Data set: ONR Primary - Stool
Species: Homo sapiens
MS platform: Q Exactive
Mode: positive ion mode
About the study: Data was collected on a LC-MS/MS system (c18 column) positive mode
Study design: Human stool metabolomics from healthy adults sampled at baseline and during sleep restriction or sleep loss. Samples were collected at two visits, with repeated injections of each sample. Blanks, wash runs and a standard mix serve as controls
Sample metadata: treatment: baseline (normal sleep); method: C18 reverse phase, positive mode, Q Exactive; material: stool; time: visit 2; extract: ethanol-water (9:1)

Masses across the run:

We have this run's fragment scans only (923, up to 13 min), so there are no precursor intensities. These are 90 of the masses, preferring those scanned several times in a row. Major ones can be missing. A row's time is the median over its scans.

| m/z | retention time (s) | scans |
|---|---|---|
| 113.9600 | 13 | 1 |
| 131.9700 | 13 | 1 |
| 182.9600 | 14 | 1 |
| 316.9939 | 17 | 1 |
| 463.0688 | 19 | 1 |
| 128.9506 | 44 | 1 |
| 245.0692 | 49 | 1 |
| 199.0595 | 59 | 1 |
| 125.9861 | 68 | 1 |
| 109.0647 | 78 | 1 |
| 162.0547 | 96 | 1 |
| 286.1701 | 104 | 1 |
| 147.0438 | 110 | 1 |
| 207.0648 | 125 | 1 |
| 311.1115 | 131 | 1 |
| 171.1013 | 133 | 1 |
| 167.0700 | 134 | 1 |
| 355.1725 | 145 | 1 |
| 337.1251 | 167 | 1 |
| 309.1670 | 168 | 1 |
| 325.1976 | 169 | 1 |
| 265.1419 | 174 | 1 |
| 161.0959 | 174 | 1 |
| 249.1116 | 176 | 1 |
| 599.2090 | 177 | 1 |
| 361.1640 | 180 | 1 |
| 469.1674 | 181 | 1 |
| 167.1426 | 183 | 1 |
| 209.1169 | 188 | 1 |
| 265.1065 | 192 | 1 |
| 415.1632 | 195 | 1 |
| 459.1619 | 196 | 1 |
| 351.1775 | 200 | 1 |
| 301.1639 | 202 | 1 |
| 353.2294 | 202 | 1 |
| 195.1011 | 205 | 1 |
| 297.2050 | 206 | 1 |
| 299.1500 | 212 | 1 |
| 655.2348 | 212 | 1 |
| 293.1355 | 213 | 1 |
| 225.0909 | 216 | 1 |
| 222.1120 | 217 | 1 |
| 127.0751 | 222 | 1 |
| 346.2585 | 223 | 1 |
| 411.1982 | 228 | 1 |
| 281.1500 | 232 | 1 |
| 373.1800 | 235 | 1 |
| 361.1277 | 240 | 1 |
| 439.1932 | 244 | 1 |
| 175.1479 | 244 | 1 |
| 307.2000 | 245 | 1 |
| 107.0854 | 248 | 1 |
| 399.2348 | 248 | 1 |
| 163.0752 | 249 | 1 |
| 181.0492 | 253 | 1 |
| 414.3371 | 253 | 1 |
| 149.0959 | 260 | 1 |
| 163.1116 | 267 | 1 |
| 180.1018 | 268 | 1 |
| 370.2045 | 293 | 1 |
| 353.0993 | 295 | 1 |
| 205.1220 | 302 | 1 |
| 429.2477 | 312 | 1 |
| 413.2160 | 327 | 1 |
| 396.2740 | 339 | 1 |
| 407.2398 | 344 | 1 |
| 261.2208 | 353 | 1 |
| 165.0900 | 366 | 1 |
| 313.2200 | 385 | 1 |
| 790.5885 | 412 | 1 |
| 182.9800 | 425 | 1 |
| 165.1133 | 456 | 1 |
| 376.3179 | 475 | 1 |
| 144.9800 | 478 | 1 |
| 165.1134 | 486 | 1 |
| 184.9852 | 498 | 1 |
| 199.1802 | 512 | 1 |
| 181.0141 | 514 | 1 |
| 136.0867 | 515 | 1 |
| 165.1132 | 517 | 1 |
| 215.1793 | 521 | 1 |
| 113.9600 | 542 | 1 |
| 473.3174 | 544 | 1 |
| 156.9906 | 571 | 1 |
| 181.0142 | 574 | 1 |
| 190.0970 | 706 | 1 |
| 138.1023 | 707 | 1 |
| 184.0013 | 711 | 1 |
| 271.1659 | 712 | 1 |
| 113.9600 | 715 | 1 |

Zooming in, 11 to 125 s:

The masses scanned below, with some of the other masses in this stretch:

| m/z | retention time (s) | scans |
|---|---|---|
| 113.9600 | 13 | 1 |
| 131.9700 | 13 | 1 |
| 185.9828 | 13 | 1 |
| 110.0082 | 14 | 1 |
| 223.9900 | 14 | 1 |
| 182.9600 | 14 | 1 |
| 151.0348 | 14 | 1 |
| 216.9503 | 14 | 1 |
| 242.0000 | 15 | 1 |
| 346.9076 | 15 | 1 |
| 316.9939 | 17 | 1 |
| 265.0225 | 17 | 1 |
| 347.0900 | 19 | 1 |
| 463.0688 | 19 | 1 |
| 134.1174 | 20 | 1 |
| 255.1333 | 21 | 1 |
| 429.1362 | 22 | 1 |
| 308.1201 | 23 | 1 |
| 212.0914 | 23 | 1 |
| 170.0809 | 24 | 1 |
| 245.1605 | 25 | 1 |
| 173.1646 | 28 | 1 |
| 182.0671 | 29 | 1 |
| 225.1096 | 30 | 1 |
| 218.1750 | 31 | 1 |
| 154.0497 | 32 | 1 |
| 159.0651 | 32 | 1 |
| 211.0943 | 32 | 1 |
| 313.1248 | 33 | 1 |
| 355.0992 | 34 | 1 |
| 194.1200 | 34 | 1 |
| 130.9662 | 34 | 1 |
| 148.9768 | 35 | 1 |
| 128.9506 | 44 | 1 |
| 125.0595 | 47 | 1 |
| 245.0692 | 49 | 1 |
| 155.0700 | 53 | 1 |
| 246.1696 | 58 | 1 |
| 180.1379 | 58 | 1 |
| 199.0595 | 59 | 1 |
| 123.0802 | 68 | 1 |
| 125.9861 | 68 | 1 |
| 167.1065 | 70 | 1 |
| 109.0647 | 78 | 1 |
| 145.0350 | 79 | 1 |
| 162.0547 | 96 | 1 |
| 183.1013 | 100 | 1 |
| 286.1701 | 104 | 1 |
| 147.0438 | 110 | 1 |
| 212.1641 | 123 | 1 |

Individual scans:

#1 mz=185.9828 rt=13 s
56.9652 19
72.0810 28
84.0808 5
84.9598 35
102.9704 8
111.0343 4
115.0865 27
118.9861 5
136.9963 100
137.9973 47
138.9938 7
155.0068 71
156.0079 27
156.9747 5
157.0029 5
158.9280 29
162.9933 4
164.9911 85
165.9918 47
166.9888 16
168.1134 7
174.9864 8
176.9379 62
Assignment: No formula scored well. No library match.

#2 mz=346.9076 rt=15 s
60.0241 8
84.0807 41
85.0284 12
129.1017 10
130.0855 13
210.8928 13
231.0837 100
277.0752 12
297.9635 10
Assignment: Small ions: 85.0284 C4H5O2+, 84.0807 C5H10N+. Possible markers: 84.0807 (lysine or pipecolate immonium). No formula scored well. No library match.

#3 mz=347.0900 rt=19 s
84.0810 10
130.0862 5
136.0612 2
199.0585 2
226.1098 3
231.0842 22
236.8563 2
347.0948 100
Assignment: Small ions: 130.0862 C6H12NO2+, 84.0810 C5H10N+. Possible markers: 84.0810 (lysine or pipecolate immonium). No formula scored well. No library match.

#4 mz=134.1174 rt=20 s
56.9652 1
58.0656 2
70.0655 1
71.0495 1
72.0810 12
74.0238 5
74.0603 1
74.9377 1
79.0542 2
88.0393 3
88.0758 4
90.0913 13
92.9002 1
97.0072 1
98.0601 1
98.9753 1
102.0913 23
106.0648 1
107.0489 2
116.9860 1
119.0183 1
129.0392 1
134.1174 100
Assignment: Best ion formula, uncertain: C6H16NO2+. This spectrum alone may not be enough to confirm it. (p = 0.68).
Structure candidates for C6H16NO2 [M]+, most likely first:
  34% bis(2-hydroxyethyl)-dimethylazanium, C[N+](C)(CCO)CCO
  66% other
Annotated peaks:
  m/z 58.0656 C3H8N+ loss of C3H8O2
  m/z 72.0810 C4H10N+ loss of C2H6O2
  m/z 74.0603 C3H8NO+ loss of C3H8O
  m/z 88.0758 C4H10NO+ loss of C2H6O
  m/z 90.0913 C4H12NO+ loss of C2H4O
  m/z 102.0913 C5H12NO+ loss of CH4O
  m/z 134.1174 C6H16NO2+ (precursor)

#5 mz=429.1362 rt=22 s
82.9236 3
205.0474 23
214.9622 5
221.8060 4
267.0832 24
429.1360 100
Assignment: Ion formula C17H26NaO11+; adduct and structure open. (p = 0.96).
Annotated peaks:
  m/z 205.0474 C9H10NaO4+
  m/z 267.0832 C11H16NaO6+
  m/z 429.1360 C17H26NaO11+ (precursor)

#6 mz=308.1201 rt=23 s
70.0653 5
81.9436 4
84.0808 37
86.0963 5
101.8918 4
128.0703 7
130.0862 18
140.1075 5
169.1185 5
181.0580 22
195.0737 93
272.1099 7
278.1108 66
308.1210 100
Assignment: Losses from the precursor: CH2O to 278.1108. Small ions: 130.0862 C6H12NO2+, 128.0703 C6H10NO2+, 86.0963 C5H12N+, 84.0808 C5H10N+. Possible markers: 84.0808 (lysine or pipecolate immonium). No formula scored well. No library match.

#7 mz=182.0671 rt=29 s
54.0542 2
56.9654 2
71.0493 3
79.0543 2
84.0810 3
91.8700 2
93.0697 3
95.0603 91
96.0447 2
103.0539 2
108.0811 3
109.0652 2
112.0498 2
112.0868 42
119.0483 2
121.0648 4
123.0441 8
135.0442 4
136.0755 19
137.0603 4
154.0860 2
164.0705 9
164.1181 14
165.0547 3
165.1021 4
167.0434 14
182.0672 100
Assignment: Ion C6H8N5O2+, likely [M+H]+ of C6H7N5O2; structure open. (p = 0.92).
Annotated peaks:
  m/z 95.0603 C5H7N2+ loss of CHN3O2
  m/z 167.0434 C5H5N5O2+•
  m/z 182.0672 C6H8N5O2+ (precursor)

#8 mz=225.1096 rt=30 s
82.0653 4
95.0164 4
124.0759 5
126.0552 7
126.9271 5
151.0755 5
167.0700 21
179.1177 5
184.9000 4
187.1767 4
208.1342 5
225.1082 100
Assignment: Small ions: 151.0755 C9H11O2+, 82.0653 C5H8N+. No formula scored well. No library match.

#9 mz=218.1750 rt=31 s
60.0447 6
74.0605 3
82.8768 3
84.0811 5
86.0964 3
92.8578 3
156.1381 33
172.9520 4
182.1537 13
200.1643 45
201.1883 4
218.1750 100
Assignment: Ion C11H24NO3+, likely [M+H]+ of C11H23NO3; structure open. (p = 0.96).
Annotated peaks:
  m/z 60.0447 C2H6NO+
  m/z 74.0605 C3H8NO+
  m/z 84.0811 C5H10N+
  m/z 86.0964 C5H12N+
  m/z 156.1381 C9H18NO+ loss of C2H6O2
  m/z 182.1537 C11H20NO+ loss of 2 H2O
  m/z 200.1643 C11H22NO2+ loss of H2O
  m/z 218.1750 C11H24NO3+ (precursor)

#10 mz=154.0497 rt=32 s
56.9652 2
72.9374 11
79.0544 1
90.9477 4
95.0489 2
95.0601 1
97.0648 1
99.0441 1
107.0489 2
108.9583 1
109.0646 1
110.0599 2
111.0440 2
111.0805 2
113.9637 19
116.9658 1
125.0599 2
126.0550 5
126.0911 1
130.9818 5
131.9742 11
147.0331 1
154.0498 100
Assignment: Reads as inorganic or metal-containing ion. This scan alone may not settle the call. (p = 0.78)

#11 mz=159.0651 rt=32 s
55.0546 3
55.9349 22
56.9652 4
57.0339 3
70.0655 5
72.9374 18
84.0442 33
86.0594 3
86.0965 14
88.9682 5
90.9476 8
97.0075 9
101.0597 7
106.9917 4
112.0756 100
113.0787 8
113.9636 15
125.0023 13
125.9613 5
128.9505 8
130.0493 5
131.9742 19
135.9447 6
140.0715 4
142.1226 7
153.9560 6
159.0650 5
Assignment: Small ions: 101.0597 C5H9O2+, 84.0442 C4H6NO+. Possible markers: 84.0442 (glutamate or glutamine fragment). No formula scored well. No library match.

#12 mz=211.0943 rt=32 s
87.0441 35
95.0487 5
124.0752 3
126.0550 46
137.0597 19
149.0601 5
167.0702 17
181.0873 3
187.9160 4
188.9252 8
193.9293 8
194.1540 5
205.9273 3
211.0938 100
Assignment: Best ion formula, uncertain: C9H16NaO4+. Another ion of the same compound would help confirm this.

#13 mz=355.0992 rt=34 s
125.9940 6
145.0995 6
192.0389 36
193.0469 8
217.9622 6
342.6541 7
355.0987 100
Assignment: Best ion formula, uncertain: C14H20NaO9+. (p = 0.74).
Structure candidates for C14H20O9 [M+Na]+, most likely first:
  20% COc1ccc(O)c(OC2OC(CO)C(O)C(O)C2O)c1OC
  8% Koaburaside, COc1cc(OC2OC(CO)C(O)C(O)C2O)cc(OC)c1O
  8% COc1c(OC2OC(CO)C(O)C(O)C2O)ccc(CO)c1O
  5% Leonuriside A, COc1cc(O)cc(OC)c1OC1OC(CO)C(O)C(O)C1O
  59% other
Annotated peaks:
  m/z 192.0389 C8H9NaO4+•
  m/z 193.0469 C8H10NaO4+
  m/z 355.0987 C14H20NaO9+ (precursor)

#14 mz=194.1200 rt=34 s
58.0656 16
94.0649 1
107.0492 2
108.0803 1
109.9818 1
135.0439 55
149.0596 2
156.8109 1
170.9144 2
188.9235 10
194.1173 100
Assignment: Ion C11H16NO2+, likely [M+H]+ of C11H15NO2; structure open. (p = 0.90).
Structure candidates for C11H15NO2 [M+H]+, most likely first:
  30% Butyl 4-aminobenzoate, CCCCOC(=O)c1ccc(N)cc1
  7% pentyl pyridine-4-carboxylate, CCCCCOC(=O)c1ccncc1
  63% other
Annotated peaks:
  m/z 58.0656 C3H8N+
  m/z 135.0439 C8H7O2+ loss of C3H9N
  m/z 194.1173 C11H16NO2+ (precursor)

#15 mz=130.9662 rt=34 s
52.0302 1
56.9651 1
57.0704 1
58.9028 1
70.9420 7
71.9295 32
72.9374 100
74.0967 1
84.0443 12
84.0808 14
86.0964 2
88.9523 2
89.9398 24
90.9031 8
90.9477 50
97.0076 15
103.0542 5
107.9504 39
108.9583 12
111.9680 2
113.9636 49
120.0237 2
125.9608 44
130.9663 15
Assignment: Reads as inorganic or metal-containing ion. (p = 0.80)

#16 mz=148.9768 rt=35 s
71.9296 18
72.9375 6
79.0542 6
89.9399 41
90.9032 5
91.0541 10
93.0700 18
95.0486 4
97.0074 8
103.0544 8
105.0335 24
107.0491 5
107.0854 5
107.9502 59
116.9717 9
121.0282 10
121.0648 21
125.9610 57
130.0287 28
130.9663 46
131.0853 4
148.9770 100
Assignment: Reads as iron adduct ion (FeC2H7NO3+). (p = 0.97)

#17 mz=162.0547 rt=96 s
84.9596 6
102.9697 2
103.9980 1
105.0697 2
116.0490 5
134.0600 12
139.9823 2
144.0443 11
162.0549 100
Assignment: Ion C9H8NO2+, likely [M+H]+ of C9H7NO2; structure open. (p = 0.92).
Annotated peaks:
  m/z 116.0490 C8H6N+ loss of CH2O2
  m/z 134.0600 C8H8NO+ loss of CO
  m/z 144.0443 C9H6NO+ loss of H2O
  m/z 162.0549 C9H8NO2+ (precursor)

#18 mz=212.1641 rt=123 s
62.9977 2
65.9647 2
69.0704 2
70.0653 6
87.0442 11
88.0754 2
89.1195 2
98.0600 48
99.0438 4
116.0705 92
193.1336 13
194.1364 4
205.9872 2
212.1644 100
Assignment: Ion formula C12H22NO2+; adduct and structure open. (p = 1.00).
Annotated peaks:
  m/z 70.0653 C4H8N+
  m/z 87.0442 C4H7O2+
  m/z 98.0600 C5H8NO+
  m/z 99.0438 C5H7O2+
  m/z 116.0705 C5H10NO2+ loss of C7H12
  m/z 212.1644 C12H22NO2+ (precursor)

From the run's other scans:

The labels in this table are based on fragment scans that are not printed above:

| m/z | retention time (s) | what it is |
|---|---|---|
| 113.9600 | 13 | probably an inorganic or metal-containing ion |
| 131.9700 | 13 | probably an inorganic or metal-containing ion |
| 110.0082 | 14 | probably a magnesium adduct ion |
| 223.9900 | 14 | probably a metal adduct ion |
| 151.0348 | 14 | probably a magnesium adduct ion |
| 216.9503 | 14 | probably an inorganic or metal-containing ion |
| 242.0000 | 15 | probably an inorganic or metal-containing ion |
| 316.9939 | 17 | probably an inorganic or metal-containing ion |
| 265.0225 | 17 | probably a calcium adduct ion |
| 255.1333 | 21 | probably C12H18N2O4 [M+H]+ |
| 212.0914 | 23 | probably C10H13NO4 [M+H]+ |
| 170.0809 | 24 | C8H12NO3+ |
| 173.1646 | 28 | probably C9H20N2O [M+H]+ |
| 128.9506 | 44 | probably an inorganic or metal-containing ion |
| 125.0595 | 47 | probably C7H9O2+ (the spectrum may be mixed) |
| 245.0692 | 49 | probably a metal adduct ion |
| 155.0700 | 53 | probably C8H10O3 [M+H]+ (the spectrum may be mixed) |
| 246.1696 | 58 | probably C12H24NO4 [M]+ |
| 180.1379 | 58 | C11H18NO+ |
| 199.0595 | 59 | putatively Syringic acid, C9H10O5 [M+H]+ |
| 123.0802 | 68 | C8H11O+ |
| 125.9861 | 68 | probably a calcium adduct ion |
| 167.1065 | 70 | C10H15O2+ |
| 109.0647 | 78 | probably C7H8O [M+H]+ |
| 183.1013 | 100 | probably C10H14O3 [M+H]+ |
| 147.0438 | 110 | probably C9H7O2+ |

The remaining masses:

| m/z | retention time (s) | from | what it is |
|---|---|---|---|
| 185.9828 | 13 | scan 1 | unknown |
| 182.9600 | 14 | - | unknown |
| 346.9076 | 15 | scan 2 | unknown |
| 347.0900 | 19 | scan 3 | unknown |
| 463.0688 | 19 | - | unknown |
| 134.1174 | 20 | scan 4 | tentatively C6H16NO2+ |
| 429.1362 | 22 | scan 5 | C17H26NaO11+ |
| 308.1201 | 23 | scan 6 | unknown |
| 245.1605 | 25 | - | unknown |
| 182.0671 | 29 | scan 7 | probably C6H7N5O2 [M+H]+ |
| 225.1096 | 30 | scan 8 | unknown |
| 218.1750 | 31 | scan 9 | probably C11H23NO3 [M+H]+ |
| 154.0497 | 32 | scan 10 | probably an inorganic or metal-containing ion |
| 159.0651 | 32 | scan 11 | unknown |
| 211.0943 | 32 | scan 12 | tentatively C9H16NaO4+ |
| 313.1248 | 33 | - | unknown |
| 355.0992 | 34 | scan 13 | tentatively C14H20NaO9+ |
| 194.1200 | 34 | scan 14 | probably C11H15NO2 [M+H]+ |
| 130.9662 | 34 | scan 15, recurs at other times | probably an inorganic or metal-containing ion (perhaps background, or a peak's tail) |
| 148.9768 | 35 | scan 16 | probably an iron adduct ion |
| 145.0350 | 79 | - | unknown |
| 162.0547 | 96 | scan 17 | probably C9H7NO2 [M+H]+ |
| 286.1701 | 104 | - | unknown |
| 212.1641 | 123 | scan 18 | C12H22NO2+ |